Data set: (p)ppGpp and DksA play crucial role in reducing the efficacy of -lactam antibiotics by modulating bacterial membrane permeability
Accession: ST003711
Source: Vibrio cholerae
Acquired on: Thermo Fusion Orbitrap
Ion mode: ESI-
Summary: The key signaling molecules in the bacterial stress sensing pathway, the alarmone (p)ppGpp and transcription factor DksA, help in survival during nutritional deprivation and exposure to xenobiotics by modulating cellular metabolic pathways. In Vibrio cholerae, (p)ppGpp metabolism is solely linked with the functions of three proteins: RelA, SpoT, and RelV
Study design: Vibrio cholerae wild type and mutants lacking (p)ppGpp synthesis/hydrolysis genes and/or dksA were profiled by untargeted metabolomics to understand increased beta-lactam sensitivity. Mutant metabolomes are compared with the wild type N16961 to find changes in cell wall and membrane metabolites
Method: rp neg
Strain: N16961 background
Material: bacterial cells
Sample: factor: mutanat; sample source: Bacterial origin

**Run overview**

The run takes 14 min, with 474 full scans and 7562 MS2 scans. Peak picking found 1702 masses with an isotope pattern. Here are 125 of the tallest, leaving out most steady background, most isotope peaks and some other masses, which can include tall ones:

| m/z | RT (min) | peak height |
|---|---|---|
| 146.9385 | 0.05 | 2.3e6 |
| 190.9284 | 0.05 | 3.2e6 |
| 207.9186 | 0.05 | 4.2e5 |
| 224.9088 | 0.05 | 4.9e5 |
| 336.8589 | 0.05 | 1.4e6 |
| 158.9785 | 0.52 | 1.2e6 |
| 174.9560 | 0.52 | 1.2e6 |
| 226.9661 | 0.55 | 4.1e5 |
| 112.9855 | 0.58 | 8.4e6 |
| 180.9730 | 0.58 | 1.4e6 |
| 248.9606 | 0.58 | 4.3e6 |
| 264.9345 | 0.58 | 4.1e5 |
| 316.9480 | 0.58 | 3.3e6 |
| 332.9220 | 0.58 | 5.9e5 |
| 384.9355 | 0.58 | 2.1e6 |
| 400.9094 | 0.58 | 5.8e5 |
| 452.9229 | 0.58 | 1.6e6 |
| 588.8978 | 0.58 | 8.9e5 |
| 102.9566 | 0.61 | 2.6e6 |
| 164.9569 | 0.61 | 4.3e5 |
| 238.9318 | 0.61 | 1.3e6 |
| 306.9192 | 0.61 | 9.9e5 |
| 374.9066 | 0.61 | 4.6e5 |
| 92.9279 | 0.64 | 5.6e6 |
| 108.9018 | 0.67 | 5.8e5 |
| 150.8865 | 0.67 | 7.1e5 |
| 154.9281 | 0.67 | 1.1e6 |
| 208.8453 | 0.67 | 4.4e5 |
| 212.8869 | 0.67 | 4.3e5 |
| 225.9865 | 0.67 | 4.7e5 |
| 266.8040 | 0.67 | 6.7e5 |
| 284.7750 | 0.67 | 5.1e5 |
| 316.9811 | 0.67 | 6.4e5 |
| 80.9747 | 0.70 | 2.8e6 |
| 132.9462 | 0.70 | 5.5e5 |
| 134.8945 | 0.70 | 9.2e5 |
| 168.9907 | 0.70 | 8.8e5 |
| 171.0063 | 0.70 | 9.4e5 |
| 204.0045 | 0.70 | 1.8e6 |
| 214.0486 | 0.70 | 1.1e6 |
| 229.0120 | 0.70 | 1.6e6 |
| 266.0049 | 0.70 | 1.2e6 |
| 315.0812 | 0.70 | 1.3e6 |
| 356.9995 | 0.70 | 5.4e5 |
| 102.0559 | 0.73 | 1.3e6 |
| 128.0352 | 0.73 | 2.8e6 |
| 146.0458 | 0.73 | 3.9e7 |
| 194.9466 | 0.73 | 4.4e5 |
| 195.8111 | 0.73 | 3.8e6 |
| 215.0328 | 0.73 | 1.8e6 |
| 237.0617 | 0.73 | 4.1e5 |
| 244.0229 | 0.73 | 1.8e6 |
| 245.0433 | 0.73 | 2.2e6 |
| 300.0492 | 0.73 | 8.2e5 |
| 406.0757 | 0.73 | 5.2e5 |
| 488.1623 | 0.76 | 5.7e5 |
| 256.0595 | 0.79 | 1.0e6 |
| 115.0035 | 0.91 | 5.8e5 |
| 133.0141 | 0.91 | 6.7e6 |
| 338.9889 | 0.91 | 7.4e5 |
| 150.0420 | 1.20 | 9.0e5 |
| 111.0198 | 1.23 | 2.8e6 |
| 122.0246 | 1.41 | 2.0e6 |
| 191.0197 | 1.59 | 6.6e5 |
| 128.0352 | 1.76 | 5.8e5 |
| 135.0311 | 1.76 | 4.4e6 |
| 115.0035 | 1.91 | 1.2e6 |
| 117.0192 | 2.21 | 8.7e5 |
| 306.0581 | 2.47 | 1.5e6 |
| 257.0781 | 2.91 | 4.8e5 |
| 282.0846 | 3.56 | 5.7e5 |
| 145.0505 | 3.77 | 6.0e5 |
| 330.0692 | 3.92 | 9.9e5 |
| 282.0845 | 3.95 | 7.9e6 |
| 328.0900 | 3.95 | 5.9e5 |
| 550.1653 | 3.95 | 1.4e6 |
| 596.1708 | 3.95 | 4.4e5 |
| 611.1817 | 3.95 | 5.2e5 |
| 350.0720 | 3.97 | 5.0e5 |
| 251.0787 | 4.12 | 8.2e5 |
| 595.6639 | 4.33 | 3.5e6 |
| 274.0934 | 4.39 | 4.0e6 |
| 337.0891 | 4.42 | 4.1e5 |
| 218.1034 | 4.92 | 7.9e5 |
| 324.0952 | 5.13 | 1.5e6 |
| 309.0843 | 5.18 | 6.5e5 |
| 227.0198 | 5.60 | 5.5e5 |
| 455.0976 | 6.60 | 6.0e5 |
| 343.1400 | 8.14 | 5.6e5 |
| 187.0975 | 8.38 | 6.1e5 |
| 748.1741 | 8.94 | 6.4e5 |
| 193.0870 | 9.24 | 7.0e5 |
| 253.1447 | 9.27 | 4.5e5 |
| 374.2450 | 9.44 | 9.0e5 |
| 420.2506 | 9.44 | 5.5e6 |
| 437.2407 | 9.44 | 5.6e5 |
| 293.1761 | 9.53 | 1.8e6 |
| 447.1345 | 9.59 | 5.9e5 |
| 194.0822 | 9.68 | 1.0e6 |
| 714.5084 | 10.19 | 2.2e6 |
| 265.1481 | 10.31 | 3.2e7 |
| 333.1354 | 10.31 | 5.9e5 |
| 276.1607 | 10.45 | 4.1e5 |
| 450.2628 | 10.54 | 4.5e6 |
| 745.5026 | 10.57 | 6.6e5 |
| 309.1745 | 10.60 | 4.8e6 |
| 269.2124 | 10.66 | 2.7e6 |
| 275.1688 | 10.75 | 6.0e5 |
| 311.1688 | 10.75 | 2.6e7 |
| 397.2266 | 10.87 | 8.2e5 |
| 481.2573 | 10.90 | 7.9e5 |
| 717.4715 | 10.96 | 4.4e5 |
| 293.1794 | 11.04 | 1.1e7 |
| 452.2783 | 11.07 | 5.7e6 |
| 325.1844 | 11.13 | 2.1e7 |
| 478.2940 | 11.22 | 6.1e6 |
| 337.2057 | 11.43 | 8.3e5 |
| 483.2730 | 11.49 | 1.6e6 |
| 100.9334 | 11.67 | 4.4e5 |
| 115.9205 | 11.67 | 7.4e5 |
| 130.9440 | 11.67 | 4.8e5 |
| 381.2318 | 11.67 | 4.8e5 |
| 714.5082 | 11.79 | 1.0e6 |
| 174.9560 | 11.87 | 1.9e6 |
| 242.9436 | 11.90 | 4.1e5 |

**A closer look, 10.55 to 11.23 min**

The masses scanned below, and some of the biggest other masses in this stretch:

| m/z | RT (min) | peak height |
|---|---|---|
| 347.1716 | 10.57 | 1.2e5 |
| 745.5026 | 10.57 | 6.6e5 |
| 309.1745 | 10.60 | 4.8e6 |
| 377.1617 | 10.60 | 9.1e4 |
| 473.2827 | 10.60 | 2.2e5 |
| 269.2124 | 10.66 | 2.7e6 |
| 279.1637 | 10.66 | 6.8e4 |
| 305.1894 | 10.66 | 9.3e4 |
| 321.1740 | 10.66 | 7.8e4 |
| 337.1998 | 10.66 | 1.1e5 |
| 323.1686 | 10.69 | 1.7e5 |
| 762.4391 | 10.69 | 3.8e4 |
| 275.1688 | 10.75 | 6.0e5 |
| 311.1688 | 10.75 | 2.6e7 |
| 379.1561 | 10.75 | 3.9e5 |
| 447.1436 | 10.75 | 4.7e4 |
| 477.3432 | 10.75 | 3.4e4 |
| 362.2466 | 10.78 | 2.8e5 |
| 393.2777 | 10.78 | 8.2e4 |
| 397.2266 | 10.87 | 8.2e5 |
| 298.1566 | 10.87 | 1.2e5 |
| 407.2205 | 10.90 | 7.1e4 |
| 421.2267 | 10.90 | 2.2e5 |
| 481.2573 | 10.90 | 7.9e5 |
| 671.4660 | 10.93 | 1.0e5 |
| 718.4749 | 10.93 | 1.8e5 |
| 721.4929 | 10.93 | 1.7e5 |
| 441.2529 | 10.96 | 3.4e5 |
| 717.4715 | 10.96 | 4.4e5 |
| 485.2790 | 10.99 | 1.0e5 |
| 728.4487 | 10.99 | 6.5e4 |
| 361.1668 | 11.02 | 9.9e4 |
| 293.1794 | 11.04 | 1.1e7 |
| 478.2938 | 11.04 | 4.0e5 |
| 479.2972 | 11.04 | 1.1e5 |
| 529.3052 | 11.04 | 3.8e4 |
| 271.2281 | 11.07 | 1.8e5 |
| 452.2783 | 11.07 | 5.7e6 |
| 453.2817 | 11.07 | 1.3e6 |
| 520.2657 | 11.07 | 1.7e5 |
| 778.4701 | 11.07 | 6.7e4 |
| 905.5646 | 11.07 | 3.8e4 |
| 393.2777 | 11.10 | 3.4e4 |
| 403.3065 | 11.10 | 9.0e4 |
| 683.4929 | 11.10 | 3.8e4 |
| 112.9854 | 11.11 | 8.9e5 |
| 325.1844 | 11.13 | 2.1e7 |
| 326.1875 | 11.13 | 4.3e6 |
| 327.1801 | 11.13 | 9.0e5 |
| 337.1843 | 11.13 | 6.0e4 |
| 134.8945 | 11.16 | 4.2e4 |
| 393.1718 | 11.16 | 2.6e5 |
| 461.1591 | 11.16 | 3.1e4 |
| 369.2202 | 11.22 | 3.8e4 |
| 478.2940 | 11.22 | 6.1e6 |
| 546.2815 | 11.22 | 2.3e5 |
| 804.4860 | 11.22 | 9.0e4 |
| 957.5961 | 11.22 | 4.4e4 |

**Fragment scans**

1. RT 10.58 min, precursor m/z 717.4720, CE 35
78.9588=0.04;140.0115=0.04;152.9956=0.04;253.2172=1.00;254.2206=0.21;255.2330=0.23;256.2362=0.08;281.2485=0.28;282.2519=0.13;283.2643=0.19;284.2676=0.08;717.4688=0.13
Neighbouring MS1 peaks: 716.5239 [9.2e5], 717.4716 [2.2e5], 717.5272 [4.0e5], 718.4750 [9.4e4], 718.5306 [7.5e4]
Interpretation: Ion formula C38H70O10P-; adduct and structure open. Likely class: Glycerophospholipids.
Peak assignments: m/z 78.9588 O3P-; m/z 253.2172 C16H29O2-; m/z 255.2330 C16H31O2-; m/z 281.2485 C18H33O2-; m/z 283.2643 C18H35O2-; m/z 717.4688 C38H70O10P- (precursor)

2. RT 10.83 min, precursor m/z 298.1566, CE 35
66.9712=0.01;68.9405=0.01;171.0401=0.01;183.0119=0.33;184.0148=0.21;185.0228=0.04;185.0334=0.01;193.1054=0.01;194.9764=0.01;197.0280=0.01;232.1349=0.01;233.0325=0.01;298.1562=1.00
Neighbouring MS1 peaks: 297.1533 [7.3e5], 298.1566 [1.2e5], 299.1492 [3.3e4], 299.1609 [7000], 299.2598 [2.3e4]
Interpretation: Ion C16H25O3S-, likely [M-H]- of C16H26O3S; structure open. Likely class: Benzene and substituted derivatives. The selected precursor is its M+1 isotope peak.

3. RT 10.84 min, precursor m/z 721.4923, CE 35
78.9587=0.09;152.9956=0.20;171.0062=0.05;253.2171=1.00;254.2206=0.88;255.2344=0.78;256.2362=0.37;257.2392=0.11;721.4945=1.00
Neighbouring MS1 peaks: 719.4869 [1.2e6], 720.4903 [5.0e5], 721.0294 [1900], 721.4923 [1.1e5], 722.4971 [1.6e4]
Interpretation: Ion formula probably C38H72O10P-. The selected precursor is its M+2 isotope peak.

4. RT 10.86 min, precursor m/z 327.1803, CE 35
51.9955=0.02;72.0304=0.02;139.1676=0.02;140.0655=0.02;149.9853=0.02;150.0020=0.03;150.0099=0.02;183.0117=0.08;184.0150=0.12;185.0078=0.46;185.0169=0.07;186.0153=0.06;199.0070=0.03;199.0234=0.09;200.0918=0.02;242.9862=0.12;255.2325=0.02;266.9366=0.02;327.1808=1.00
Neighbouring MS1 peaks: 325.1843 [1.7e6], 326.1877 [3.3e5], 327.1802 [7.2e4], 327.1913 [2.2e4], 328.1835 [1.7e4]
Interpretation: Ion formula probably C18H29O3S-. The selected precursor is its M+2 isotope peak.

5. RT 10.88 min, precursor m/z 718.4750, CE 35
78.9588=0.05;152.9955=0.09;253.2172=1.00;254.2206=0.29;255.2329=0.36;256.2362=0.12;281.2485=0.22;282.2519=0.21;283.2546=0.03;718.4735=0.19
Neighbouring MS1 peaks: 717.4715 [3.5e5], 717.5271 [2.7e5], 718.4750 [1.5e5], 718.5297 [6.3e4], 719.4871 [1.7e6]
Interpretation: Ion formula C38H70O10P-; adduct and structure open. Likely class: Glycerophospholipids. The selected precursor is its M+1 isotope peak.

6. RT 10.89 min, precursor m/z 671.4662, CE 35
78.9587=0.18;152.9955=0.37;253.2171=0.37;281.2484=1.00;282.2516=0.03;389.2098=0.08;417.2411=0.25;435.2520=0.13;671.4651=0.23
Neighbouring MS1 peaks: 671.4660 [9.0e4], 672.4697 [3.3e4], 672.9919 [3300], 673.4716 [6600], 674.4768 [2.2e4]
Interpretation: Lipid: PA 16:1_18:1 (C37H69O8P, [M-H]-).
Peak assignments: m/z 78.9587 O3P-; m/z 152.9955 C3H6O5P-; m/z 253.2171 C16H29O2-; m/z 281.2484 C18H33O2-; m/z 389.2098 C19H34O6P-; m/z 417.2411 C21H38O6P-; m/z 435.2520 C21H40O7P-; m/z 671.4651 C37H68O8P- (precursor)

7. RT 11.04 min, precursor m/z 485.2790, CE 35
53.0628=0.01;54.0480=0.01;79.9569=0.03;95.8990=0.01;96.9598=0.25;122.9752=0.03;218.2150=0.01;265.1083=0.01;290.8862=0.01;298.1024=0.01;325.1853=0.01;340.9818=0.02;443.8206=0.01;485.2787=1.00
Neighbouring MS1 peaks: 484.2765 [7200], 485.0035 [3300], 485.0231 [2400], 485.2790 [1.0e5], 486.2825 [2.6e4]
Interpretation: Ion C22H45O9S-, likely [M-H]- of C22H46O9S; structure open. Likely class: Organic sulfuric acids and derivatives.
Peak assignments: m/z 96.9598 HO4S-; m/z 122.9752 C2H3O4S-; m/z 485.2787 C22H45O9S- (precursor)
Candidates for C22H46O9S [M-H]-, with the chance of each: 51% C12-alkyl-5-ethoxy-sulfate, CCCCCCCCCCCCOCCOCCOCCOCCOCCOS(=O)(=O)O; 49% something else

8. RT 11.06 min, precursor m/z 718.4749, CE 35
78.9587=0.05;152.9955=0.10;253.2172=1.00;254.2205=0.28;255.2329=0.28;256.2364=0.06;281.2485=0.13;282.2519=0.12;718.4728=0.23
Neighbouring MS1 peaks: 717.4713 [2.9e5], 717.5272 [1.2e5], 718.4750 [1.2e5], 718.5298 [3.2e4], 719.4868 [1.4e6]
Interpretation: Ion formula C38H70O10P-; adduct and structure open. Likely class: Glycerophospholipids. The selected precursor is its M+1 isotope peak.

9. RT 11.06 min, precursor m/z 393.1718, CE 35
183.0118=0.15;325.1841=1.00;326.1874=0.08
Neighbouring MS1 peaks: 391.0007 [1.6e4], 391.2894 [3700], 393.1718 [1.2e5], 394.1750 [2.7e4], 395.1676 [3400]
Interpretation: Tentatively 4-dodecan-6-ylbenzenesulfonic acid, CCCCCCC(CCCCC)c1ccc(S(=O)(=O)O)cc1 or a related isomer (C18H30O3S, [M-H+HCOONa]-). Likely class: Benzene and substituted derivatives. This ion alone may not settle the call.
Peak assignments: m/z 183.0118 C8H7O3S-; m/z 325.1841 C18H29O3S- loss of CHNaO2

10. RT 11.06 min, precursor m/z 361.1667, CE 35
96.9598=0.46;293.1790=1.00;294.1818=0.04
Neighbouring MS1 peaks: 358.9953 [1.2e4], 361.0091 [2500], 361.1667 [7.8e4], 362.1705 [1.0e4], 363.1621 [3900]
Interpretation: Ion C15H30NaO6S-, likely [M-H+HCOONa]- of C14H30O4S; structure open. Likely class: Organic sulfuric acids and derivatives. This ion alone may not settle the call.
Peak assignments: m/z 96.9598 HO4S-; m/z 293.1790 C14H29O4S- loss of CHNaO2

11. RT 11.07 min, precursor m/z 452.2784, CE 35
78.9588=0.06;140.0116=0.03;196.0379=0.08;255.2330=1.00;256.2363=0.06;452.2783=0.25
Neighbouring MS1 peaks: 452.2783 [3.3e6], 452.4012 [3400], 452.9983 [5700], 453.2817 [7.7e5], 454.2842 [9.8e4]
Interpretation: LPE 16:0, C21H44NO7P, [M-H]-; lysophosphatidylethanolamine by its class-specific fragments.
Peak assignments: m/z 78.9588 O3P-; m/z 196.0379 C5H11NO5P-; m/z 255.2330 C16H31O2- loss of C5H12NO5P; m/z 452.2783 C21H43NO7P- (precursor)

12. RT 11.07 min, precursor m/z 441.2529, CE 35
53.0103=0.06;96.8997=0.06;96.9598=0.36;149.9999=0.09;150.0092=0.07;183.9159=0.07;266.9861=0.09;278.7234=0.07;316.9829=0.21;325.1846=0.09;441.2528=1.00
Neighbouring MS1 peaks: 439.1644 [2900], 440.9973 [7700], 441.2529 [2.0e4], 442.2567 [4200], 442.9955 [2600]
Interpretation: Ion formula C20H41O8S-; adduct and structure open. This scan alone may not settle the call.

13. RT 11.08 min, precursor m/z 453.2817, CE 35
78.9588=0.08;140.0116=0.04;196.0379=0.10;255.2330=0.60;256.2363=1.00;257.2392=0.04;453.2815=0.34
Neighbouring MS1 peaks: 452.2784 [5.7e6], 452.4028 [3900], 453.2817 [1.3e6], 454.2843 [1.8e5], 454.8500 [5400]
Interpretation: Ion formula C21H43NO7P-; adduct and structure open. The selected precursor is its M+1 isotope peak.

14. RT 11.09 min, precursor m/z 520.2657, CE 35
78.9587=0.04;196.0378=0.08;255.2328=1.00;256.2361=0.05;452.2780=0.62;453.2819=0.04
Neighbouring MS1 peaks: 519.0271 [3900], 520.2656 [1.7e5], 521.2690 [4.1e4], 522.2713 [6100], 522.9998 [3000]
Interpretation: Comes out with scan 11, and the two masses fit one molecule, C21H44NO7P, as [M-H]- there and [M-H+HCOONa]- here. A weak lead: LPE 16:0, C21H44NO7P, [M-H+HCOONa]-. This ion alone may not settle the call.
Peak assignments: m/z 255.2328 C16H31O2-; m/z 452.2780 C21H43NO7P- loss of CHNaO2

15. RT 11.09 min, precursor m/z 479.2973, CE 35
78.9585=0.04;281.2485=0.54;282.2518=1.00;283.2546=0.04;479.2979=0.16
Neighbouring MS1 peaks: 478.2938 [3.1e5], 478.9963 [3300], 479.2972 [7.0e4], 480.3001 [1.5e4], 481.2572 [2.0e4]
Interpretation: Ion formula C23H45NO7P-; adduct and structure open. The selected precursor is its M+1 isotope peak.

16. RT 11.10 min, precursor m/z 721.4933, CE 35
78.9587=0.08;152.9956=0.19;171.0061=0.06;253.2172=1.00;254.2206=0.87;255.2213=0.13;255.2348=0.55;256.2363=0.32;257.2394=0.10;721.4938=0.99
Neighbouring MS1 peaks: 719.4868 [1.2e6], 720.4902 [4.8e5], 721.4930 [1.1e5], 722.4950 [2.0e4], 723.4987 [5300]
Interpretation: Ion formula C38H72O10P-; adduct and structure open. The selected precursor is its M+2 isotope peak.

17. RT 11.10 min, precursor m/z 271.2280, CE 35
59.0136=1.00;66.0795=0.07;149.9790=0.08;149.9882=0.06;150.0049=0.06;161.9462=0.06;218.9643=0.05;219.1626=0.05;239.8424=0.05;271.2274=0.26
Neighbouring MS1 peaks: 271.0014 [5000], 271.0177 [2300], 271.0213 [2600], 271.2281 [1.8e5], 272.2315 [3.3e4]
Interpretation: Tentatively 3-Hydroxyhexadecanoic acid, CCCCCCCCCCCCCC(O)CC(=O)O or a related isomer (C16H32O3, [M-H]-). Likely class: Fatty Acyls.
Peak assignments: m/z 59.0136 C2H3O2-; m/z 271.2274 C16H31O3- (precursor)
Candidates for C16H32O3 [M-H]-, with the chance of each: 47% 3-Hydroxyhexadecanoic acid, CCCCCCCCCCCCCC(O)CC(=O)O; 4% 3-hydroxy-3,4-dimethyltetradecanoic acid, CCCCCCCCCCC(C)C(C)(O)CC(=O)O; 49% something else

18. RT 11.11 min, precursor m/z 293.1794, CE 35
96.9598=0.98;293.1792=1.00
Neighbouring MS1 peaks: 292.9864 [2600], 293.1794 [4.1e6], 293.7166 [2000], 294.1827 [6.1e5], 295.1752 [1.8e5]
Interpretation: Elutes with scan 10, and the two masses fit one molecule, C14H30O4S, as [M-H+HCOONa]- there and [M-H]- here. So this ion is probably C14H29O4S-.
Peak assignments: m/z 96.9598 HO4S- loss of C14H28; m/z 293.1792 C14H29O4S- (precursor)

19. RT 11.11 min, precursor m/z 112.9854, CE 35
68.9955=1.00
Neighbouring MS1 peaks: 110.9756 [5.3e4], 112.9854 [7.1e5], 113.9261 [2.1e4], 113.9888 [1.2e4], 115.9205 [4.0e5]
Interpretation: [M-H]- of C2HF3O2, probably Trifluoroacetic acid, O=C(O)C(F)(F)F. Likely class: Carboxylic acids and derivatives. This scan alone may not settle the call.
Peak assignments: m/z 68.9955 CF3- loss of CO2
Candidates for C2HF3O2 [M-H]-, with the chance of each: 77% Trifluoroacetic acid, O=C(O)C(F)(F)F; 23% something else

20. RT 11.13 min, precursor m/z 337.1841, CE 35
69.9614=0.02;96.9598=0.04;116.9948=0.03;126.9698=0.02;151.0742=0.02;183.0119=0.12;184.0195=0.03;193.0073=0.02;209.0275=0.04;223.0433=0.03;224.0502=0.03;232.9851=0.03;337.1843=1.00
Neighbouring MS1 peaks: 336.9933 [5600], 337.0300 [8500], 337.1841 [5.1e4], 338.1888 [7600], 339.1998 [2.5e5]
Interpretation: Ion formula probably C19H29O3S-.
Peak assignments: m/z 183.0119 C8H7O3S- loss of C11H22; m/z 184.0195 C8H8O3S-•; m/z 209.0275 C10H9O3S- loss of C9H20; m/z 223.0433 C11H11O3S- loss of C8H18; m/z 224.0502 C11H12O3S-•; m/z 337.1843 C19H29O3S- (precursor)
Candidates for C19H30O3S [M-H]-, with the chance of each: 29% CCCCCCCCC1CCC(C)c2cc(S(=O)(=O)O)ccc21; 6% CCCCCCCCC1CCC(C)c2ccc(S(=O)(=O)O)cc21 (in silico); 3% CCCCCCCCCC1CCc2cc(S(=O)(=O)O)ccc2C1 (in silico); 62% something else

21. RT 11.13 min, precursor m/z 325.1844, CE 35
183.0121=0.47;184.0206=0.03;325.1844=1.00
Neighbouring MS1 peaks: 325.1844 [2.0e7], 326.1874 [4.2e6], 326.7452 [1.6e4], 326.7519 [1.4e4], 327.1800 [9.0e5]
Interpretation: Appears at about the same time as scan 9, and together they fit one molecule, C18H30O3S, as [M-H+HCOONa]- there and [M-H]- here. Tentatively 4-dodecan-6-ylbenzenesulfonic acid, CCCCCCC(CCCCC)c1ccc(S(=O)(=O)O)cc1 or a related isomer (C18H30O3S, [M-H]-). Likely class: Benzene and substituted derivatives.
Peak assignments: m/z 183.0121 C8H7O3S- loss of C10H22; m/z 325.1844 C18H29O3S- (precursor)

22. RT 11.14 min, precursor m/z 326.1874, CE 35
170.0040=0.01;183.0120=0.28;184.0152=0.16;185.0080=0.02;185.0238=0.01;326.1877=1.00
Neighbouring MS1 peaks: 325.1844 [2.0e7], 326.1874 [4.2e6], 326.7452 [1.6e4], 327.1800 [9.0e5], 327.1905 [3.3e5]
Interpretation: Ion C18H29O3S-, likely [M-H]- of C18H30O3S; structure open. Likely class: Benzene and substituted derivatives. The selected precursor is its M+1 isotope peak.

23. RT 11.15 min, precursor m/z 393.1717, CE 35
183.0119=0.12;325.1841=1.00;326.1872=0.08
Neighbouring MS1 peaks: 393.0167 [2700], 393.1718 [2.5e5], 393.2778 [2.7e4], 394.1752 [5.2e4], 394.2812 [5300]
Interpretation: Tentatively 4-dodecan-6-ylbenzenesulfonic acid, CCCCCCC(CCCCC)c1ccc(S(=O)(=O)O)cc1 or a related isomer (C18H30O3S, [M-H+HCOONa]-). Likely class: Benzene and substituted derivatives. This ion alone may not settle the call.
Peak assignments: m/z 183.0119 C8H7O3S-; m/z 325.1841 C18H29O3S- loss of CHNaO2

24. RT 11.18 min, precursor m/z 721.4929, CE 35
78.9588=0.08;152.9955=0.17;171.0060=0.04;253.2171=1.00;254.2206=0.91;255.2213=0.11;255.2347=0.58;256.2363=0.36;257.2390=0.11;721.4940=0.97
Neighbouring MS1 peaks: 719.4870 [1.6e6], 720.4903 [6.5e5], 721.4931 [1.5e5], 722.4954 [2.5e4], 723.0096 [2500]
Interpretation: Ion formula C38H72O10P-; adduct and structure open. The selected precursor is its M+2 isotope peak.

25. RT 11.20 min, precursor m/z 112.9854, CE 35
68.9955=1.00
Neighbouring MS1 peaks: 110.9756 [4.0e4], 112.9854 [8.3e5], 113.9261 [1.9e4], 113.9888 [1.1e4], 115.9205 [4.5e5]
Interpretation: [M-H]- of C2HF3O2, probably Trifluoroacetic acid, O=C(O)C(F)(F)F. Likely class: Carboxylic acids and derivatives. This scan alone may not settle the call.
Peak assignments: m/z 68.9955 CF3- loss of CO2
Candidates for C2HF3O2 [M-H]-, with the chance of each: 77% Trifluoroacetic acid, O=C(O)C(F)(F)F; 23% something else

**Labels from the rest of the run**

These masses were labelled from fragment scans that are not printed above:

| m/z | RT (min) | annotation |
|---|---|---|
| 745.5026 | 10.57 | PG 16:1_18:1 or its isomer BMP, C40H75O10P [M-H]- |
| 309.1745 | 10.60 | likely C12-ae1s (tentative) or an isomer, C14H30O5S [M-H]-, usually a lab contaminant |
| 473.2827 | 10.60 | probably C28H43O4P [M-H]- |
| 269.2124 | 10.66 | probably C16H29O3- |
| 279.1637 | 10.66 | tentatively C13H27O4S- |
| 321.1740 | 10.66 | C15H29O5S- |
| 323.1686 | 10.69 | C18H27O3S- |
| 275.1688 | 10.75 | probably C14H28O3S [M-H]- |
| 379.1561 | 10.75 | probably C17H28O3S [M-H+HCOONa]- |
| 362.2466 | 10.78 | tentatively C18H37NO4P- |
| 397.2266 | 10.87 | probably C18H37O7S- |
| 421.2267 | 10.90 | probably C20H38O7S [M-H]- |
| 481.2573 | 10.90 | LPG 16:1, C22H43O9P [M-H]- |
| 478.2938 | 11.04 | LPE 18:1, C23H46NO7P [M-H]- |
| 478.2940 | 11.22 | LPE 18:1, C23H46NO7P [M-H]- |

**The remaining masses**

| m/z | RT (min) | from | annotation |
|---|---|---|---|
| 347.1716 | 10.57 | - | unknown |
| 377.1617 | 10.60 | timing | probably [M-H+HCOONa]- of the molecule that gives 309.1745 (likely C12-ae1s (tentative) or an isomer), usually a lab contaminant |
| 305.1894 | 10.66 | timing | probably [M+Cl]- of the molecule that gives 269.2124 (C16H30O3) |
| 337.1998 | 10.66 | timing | probably [M-H+HCOONa]- of the molecule that gives 269.2124 (C16H30O3) |
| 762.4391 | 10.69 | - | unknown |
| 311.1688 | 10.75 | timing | probably [M-H]- of the molecule that gives 379.1561 (C17H28O3S) |
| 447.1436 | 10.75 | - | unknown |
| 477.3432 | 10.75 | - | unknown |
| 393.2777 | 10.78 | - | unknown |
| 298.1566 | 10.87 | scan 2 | perhaps an isotope peak of C16H25O3S- |
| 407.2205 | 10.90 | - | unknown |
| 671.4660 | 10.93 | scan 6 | PA 16:1_18:1, C37H69O8P [M-H]- |
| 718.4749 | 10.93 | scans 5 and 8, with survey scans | probably an isotope peak of 717.4715 |
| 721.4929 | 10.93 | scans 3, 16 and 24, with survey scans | probably an isotope peak of 720.4904 |
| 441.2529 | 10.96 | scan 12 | probably C20H41O8S- |
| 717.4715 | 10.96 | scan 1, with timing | probably [M+HCOO]- of the molecule that gives 671.4660 (PA 16:1_18:1) |
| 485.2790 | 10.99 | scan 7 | probably C22H46O9S [M-H]- |
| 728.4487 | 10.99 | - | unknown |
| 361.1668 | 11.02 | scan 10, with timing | probably [M-H+HCOONa]- of the molecule that gives 293.1794 (C14H30O4S) |
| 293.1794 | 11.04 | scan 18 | probably C14H30O4S [M-H]- |
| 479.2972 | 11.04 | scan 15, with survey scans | probably an isotope peak of 478.2938 |
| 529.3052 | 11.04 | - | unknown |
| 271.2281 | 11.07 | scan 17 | tentatively 3-Hydroxyhexadecanoic acid or an isomer, C16H32O3 [M-H]- |
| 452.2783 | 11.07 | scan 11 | LPE 16:0, C21H44NO7P [M-H]- |
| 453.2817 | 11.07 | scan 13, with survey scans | probably an isotope peak of 452.2783 |
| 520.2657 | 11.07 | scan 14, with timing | probably [M-H+HCOONa]- of the molecule that gives 452.2783 (LPE 16:0) |
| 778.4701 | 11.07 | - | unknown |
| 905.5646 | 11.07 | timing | probably [2M-H]- of the molecule that gives 452.2783 (LPE 16:0) |
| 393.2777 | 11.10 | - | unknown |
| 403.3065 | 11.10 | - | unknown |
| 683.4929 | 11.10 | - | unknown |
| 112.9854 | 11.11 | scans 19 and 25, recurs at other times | likely Trifluoroacetic acid, C2HF3O2 [M-H]-, usually a lab contaminant (perhaps background, or a peak's tail) |
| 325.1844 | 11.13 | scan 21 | tentatively 4-dodecan-6-ylbenzenesulfonic acid or an isomer, C18H30O3S [M-H]-, usually a lab contaminant |
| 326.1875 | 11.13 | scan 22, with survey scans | probably an isotope peak of 325.1844 |
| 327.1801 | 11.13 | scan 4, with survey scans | probably an isotope peak of 325.1844 |
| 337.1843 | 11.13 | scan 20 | tentatively C19H29O3S- |
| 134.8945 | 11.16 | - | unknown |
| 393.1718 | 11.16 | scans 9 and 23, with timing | probably [M-H+HCOONa]- of the molecule that gives 325.1844 (tentatively 4-dodecan-6-ylbenzenesulfonic acid or an isomer), usually a lab contaminant |
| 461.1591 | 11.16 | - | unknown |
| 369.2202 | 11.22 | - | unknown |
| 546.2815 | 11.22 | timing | probably [M-H+HCOONa]- of the molecule that gives 478.2940 (LPE 18:1) |
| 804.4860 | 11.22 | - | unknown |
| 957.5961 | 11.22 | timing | probably [2M-H]- of the molecule that gives 478.2940 (LPE 18:1) |

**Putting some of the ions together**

- At 10.60 min, 2 masses probably come from one molecule, likely C12-ae1s (tentative) or an isomer (C14H30O5S), usually a lab contaminant: 309.1745 [M-H]- and 377.1617 [M-H+HCOONa]-.
- At 10.66 min, 3 masses probably come from one molecule, C16H30O3: 269.2124 [M-H]-, 305.1894 [M+Cl]- and 337.1998 [M-H+HCOONa]-.
- At 10.75 min, 2 masses probably come from one molecule, C17H28O3S: 379.1561 [M-H+HCOONa]- and 311.1688 [M-H]-.
- At 10.93 min, 2 masses probably come from one molecule, PA 16:1_18:1 (C37H69O8P): 671.4660 [M-H]- and 717.4715 [M+HCOO]-.
- At 11.04 min, 2 masses probably come from one molecule, C14H30O4S: 293.1794 [M-H]- and 361.1668 [M-H+HCOONa]-.
- At 11.07 min, 3 masses probably come from one molecule, LPE 16:0 (C21H44NO7P): 452.2783 [M-H]-, 520.2657 [M-H+HCOONa]- and 905.5646 [2M-H]-.
- At 11.13 min, 2 masses probably come from one molecule, tentatively 4-dodecan-6-ylbenzenesulfonic acid or an isomer (C18H30O3S), usually a lab contaminant: 325.1844 [M-H]- and 393.1718 [M-H+HCOONa]-.
- At 11.22 min, 3 masses probably come from one molecule, LPE 18:1 (C23H46NO7P): 478.2940 [M-H]-, 546.2815 [M-H+HCOONa]- and 957.5961 [2M-H]-.